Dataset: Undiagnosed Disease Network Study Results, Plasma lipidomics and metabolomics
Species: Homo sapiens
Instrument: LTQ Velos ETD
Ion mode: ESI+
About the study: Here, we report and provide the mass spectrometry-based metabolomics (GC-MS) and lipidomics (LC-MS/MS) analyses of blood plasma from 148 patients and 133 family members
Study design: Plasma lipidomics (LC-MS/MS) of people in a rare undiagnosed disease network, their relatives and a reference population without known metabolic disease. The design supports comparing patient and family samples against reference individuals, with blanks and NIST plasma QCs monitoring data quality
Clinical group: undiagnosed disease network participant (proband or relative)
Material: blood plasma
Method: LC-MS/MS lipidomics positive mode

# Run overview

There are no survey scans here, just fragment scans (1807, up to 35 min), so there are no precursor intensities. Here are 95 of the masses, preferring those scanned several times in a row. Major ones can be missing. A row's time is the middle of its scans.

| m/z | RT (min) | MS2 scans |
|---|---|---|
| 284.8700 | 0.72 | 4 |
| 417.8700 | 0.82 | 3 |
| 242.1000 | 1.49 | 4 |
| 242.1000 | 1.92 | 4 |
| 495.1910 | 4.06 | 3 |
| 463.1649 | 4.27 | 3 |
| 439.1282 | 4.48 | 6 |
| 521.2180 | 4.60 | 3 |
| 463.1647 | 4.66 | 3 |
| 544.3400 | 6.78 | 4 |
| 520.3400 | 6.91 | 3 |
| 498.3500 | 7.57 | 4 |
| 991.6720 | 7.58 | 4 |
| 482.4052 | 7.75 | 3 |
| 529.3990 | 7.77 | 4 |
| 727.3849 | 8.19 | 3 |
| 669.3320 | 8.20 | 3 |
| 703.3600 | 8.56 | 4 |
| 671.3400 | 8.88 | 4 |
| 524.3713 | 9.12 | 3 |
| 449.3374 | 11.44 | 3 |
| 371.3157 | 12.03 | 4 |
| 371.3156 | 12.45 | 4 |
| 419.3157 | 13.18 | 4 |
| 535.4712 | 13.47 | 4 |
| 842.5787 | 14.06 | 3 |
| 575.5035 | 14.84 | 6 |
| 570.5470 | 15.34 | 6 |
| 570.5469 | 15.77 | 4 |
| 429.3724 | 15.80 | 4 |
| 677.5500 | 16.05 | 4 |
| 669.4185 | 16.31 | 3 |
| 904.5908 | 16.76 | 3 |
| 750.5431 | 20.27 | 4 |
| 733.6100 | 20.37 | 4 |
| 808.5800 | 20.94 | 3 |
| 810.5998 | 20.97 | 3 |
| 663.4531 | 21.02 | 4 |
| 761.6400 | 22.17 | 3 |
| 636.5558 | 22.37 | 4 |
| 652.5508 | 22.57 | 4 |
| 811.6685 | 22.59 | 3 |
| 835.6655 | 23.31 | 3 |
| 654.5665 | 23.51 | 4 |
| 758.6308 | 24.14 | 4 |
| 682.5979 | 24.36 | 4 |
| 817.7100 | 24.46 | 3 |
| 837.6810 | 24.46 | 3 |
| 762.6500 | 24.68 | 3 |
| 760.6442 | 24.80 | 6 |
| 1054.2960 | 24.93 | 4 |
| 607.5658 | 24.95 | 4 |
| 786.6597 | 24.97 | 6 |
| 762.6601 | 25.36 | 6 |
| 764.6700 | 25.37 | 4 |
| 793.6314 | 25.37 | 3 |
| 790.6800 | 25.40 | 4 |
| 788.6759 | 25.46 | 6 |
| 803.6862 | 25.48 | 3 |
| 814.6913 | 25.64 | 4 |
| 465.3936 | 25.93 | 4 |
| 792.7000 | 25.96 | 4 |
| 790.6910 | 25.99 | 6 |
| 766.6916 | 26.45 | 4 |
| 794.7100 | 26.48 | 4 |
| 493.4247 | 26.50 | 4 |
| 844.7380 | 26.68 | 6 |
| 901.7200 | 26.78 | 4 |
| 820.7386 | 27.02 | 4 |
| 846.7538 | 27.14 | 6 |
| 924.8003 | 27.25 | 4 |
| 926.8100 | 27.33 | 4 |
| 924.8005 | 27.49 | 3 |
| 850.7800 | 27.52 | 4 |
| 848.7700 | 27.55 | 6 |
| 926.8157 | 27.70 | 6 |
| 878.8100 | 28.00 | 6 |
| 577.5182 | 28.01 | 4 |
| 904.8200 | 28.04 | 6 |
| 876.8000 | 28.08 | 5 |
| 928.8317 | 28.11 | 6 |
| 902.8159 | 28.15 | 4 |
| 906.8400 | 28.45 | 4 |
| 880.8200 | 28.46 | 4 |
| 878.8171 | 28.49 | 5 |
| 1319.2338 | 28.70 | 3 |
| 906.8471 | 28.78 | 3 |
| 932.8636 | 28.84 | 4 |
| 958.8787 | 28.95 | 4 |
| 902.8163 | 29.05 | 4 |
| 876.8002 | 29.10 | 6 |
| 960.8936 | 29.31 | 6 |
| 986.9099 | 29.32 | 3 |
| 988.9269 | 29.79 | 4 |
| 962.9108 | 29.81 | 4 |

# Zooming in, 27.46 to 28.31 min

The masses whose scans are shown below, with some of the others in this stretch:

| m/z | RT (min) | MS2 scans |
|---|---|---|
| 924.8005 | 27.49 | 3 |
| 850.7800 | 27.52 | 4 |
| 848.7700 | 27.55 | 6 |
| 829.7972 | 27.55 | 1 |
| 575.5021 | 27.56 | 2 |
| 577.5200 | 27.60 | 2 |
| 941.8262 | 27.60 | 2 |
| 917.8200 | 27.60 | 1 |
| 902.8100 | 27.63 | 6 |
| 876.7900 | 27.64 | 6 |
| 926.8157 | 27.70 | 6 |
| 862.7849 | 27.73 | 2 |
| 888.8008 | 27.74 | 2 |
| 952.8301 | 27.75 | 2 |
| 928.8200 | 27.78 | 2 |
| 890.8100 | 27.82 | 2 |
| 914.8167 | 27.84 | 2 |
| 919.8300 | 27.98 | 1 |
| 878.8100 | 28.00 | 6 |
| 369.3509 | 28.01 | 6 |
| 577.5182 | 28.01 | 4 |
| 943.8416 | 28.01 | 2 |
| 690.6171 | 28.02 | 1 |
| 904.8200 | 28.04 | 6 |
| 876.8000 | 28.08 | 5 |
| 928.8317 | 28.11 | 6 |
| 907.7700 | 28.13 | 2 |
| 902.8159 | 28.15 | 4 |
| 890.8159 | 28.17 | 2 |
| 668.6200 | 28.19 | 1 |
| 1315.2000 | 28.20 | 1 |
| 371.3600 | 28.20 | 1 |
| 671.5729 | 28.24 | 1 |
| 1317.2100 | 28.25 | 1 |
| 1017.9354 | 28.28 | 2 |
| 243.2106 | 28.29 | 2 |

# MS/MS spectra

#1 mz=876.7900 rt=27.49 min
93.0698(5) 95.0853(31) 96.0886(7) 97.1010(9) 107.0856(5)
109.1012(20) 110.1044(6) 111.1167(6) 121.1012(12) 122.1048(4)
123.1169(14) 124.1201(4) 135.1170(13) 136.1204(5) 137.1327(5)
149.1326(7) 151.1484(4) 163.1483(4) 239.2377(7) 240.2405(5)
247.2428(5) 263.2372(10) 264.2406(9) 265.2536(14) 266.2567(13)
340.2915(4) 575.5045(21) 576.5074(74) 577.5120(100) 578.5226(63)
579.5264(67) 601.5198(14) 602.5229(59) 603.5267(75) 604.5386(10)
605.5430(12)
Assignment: Tentative composition C55H104NO6+. The selected precursor is its M+2 isotope peak.

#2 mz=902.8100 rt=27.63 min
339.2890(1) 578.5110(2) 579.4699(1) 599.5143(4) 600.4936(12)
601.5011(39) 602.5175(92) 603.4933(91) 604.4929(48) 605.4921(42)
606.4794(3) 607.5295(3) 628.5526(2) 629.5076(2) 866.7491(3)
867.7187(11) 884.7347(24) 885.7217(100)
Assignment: Tentative composition C57H106NO6+. The selected precursor is its M+2 isotope peak.

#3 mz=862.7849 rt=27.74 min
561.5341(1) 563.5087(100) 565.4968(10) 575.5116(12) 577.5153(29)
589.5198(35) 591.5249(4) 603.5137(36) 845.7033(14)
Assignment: The ion is C54H104NO6+.

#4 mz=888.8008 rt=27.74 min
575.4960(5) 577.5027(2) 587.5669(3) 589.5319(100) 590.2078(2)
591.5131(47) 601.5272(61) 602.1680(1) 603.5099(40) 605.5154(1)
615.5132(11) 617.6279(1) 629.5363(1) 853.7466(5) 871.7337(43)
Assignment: Tentative composition C56H106NO6+. This scan alone may not settle the call.

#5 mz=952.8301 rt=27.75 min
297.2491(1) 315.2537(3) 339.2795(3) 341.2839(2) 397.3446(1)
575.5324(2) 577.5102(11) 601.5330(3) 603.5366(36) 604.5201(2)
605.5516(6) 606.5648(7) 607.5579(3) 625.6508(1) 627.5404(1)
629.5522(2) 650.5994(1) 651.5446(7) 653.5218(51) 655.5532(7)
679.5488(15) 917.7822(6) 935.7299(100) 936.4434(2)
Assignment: The ion is C61H110NO6+. This scan alone may not settle the call. Some main peaks are unassigned, so the spectrum may be mixed.

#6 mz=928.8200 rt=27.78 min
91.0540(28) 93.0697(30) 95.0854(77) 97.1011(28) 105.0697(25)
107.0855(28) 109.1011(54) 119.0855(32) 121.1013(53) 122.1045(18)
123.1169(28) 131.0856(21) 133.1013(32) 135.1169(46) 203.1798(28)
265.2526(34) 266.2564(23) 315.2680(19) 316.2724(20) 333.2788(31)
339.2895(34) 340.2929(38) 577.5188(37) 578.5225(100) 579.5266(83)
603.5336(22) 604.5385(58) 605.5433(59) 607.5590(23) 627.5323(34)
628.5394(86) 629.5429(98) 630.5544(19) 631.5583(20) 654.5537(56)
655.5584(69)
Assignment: The ion is C59H108NO6+. The selected precursor is its M+2 isotope peak.

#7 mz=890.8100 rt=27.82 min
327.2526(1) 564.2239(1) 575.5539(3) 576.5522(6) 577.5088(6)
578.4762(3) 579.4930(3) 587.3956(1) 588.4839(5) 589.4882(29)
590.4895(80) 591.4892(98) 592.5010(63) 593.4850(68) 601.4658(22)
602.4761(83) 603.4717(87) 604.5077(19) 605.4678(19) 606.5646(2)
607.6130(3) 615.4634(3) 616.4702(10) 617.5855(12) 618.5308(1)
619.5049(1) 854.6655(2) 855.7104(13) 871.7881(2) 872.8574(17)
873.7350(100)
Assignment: Tentative composition C56H106NO6+. The selected precursor is its M+2 isotope peak.

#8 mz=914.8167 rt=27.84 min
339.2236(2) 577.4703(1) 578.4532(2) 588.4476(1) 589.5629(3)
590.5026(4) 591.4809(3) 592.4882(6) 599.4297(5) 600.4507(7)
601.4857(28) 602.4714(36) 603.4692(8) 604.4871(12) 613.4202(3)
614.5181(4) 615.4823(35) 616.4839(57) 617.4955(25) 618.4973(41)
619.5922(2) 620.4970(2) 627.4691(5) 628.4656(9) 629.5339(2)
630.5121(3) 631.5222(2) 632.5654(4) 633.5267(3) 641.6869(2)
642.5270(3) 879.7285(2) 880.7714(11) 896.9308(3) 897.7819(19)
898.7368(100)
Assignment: Tentative composition C58H108NO6+. Some main peaks are unassigned, so the spectrum may be mixed.

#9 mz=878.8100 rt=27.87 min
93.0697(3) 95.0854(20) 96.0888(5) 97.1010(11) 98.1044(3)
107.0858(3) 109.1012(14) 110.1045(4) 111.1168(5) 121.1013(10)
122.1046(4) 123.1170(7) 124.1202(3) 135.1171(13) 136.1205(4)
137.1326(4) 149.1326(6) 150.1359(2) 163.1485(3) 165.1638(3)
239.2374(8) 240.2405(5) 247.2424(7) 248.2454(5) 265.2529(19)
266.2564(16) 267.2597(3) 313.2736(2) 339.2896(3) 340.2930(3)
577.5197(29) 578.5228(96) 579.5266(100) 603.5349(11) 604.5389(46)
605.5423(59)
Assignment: Tentative composition C55H106NO6+. The selected precursor is its M+2 isotope peak.

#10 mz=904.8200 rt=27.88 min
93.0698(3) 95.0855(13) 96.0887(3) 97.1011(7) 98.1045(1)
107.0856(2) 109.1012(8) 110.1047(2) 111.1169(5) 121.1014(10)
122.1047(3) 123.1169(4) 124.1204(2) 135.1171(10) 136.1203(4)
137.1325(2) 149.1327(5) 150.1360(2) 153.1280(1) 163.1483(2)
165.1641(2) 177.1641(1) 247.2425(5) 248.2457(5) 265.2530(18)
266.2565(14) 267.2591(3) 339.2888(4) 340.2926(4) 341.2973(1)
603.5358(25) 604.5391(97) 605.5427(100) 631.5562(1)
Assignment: Tentative composition C56H107N2O6+. The selected precursor is its M+1 isotope peak.

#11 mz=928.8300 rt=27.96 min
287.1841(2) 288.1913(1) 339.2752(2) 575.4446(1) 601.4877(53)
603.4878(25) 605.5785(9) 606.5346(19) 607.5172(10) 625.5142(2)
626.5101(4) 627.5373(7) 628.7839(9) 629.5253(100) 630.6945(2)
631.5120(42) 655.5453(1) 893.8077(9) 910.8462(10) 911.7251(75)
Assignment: Tentative composition C59H110NO6+. This scan alone may not settle the call. Some main peaks are unassigned, so the spectrum may be mixed.

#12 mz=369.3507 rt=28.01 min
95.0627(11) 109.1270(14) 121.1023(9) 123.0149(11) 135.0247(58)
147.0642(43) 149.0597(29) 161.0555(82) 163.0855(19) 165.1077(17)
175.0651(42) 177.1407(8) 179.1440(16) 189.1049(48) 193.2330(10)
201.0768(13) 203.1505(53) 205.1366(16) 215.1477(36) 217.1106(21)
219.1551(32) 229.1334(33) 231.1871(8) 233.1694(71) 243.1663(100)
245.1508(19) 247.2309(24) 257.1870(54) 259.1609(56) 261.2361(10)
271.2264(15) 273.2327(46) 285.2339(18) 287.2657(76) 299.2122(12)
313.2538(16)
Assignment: The ion is C27H45+. This scan alone may not settle the call. Some main peaks are unassigned, so the spectrum may be mixed.

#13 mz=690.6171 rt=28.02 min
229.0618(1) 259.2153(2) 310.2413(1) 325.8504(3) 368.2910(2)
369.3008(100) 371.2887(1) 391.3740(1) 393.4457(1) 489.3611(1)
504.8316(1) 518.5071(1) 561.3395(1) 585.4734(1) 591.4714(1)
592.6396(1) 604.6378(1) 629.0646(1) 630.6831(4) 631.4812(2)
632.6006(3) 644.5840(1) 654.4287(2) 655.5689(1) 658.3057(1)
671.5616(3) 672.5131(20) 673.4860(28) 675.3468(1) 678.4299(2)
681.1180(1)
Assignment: Tentative composition C47H80NO2+. This scan alone may not settle the call.

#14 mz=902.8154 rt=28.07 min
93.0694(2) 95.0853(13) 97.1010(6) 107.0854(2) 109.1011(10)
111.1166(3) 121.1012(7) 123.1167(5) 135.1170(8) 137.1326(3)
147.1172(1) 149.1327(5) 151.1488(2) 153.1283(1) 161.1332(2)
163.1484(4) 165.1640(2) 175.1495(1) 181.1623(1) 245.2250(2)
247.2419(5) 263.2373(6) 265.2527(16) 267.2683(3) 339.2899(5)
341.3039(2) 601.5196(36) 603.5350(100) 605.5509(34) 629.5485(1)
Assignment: [M+NH4]+ of TG 54:3, C57H104O6 (rule-based lipid annotation).
Peak assignments: m/z 605.5509 C39H73O4+ | m/z 603.5350 C39H71O4+ | m/z 601.5196 C39H69O4+ | m/z 339.2899 C21H39O3+ | m/z 265.2527 C18H33O+ | m/z 263.2373 C18H31O+ | m/z 247.2419 C18H31+ | m/z 149.1327 C11H17+ | m/z 135.1170 C10H15+ | m/z 123.1167 C9H15+ | m/z 121.1012 C9H13+ | m/z 109.1011 C8H13+ | m/z 97.1010 C7H13+ | m/z 95.0853 C7H11+

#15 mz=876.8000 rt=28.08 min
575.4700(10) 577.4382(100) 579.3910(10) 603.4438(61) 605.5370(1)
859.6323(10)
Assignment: Tentative composition C55H106NO6+. Some main peaks are unassigned, so the spectrum may be mixed.

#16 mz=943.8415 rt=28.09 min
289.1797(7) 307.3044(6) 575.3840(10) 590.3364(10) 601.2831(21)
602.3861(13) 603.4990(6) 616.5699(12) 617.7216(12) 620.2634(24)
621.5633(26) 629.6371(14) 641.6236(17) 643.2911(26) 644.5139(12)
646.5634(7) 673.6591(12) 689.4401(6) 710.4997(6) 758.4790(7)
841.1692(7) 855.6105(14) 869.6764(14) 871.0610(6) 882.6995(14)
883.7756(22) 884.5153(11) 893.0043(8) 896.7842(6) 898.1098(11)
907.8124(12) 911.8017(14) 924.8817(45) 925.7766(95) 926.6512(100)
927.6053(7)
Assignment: Tentative composition C59H111N2O6+. Another ion of the same compound would help confirm this.

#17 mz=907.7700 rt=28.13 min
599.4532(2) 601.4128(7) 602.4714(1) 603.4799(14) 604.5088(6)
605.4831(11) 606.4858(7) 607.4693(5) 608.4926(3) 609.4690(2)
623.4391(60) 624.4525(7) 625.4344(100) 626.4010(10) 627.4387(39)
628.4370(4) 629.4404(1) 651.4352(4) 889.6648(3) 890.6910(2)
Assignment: Elutes with scan 14, and together they fit one molecule, C57H104O6, as [M+NH4]+ there and [M+Na]+ here. That would make the ion C57H104NaO6+.

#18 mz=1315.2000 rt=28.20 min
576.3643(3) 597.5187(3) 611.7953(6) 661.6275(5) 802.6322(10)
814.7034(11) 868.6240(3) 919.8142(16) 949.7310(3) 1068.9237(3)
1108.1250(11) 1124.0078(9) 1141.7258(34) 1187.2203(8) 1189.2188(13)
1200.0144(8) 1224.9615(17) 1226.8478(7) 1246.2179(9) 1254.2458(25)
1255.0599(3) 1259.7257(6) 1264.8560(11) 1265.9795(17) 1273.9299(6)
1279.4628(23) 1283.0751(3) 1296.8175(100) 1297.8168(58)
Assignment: The ion is C90H156NO4+. Another ion of the same compound would help confirm this. Some main peaks are unassigned, so the spectrum may be mixed.

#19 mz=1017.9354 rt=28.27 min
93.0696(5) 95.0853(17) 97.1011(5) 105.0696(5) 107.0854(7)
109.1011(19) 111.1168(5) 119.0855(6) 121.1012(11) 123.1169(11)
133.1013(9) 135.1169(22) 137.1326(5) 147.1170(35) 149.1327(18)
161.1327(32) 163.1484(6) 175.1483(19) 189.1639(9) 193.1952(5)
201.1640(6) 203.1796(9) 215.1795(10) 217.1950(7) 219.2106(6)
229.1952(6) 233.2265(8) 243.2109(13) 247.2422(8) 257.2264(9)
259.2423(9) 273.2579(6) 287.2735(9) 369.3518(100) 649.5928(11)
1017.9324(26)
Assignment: Fragments with one fitting formula: 163.1484 C12H19+, 161.1327 C12H17+, 149.1327 C11H17+, 147.1170 C11H15+, 137.1326 C10H17+, 135.1169 C10H15+, 133.1013 C10H13+, 123.1169 C9H15+, 121.1012 C9H13+, 119.0855 C9H11+, 111.1168 C8H15+, 109.1011 C8H13+, 107.0854 C8H11+, 105.0696 C8H9+, 95.0853 C7H11+. No confident formula. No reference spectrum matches.

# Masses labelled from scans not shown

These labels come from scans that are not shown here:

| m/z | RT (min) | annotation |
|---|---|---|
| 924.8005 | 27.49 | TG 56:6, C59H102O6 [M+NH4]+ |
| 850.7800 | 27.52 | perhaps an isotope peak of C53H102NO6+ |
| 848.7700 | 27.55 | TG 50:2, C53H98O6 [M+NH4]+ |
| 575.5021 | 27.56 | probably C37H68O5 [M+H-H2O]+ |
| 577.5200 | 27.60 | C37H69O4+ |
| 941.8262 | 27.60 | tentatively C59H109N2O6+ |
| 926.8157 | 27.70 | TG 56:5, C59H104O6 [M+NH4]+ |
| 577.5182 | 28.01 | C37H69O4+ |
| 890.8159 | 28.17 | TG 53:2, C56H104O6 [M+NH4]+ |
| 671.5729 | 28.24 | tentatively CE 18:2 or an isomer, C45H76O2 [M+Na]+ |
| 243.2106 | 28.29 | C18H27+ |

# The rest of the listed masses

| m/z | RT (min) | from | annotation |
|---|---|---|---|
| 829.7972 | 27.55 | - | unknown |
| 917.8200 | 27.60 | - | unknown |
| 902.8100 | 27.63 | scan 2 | perhaps an isotope peak of C57H106NO6+ |
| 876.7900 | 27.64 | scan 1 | perhaps an isotope peak of C55H104NO6+ |
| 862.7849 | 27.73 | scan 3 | probably C54H104NO6+ |
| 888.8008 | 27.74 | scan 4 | tentatively C56H106NO6+ |
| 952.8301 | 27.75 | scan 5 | probably C61H110NO6+ (the spectrum may be mixed) |
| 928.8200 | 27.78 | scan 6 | perhaps an isotope peak of C59H108NO6+ |
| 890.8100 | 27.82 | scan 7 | perhaps an isotope peak of C56H106NO6+ |
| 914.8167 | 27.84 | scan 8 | tentatively C58H108NO6+ (the spectrum may be mixed) |
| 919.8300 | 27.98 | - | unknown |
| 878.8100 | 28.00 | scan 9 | perhaps an isotope peak of C55H106NO6+ |
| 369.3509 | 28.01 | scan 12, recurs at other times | probably C27H45+ (the spectrum may be mixed) (perhaps background, or a peak's tail) |
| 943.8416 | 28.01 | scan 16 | tentatively C59H111N2O6+ |
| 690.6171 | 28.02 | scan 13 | tentatively C47H80NO2+ |
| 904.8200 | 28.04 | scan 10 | perhaps an isotope peak of C56H107N2O6+ |
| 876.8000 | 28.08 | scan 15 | tentatively C55H106NO6+ (the spectrum may be mixed) |
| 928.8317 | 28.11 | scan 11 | tentatively C59H110NO6+ (the spectrum may be mixed) |
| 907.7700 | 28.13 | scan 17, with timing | probably [M+Na]+ of the molecule that gives 902.8159 (TG 54:3) |
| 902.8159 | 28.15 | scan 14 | TG 54:3, C57H104O6 [M+NH4]+ |
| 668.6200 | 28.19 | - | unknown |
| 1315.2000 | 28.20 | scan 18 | probably C90H156NO4+ (the spectrum may be mixed) |
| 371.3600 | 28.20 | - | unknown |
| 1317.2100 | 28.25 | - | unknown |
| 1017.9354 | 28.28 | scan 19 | unknown |

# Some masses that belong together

- At 28.15 min, 2 masses probably come from one molecule, TG 54:3 (C57H104O6): 902.8159 [M+NH4]+ and 907.7700 [M+Na]+.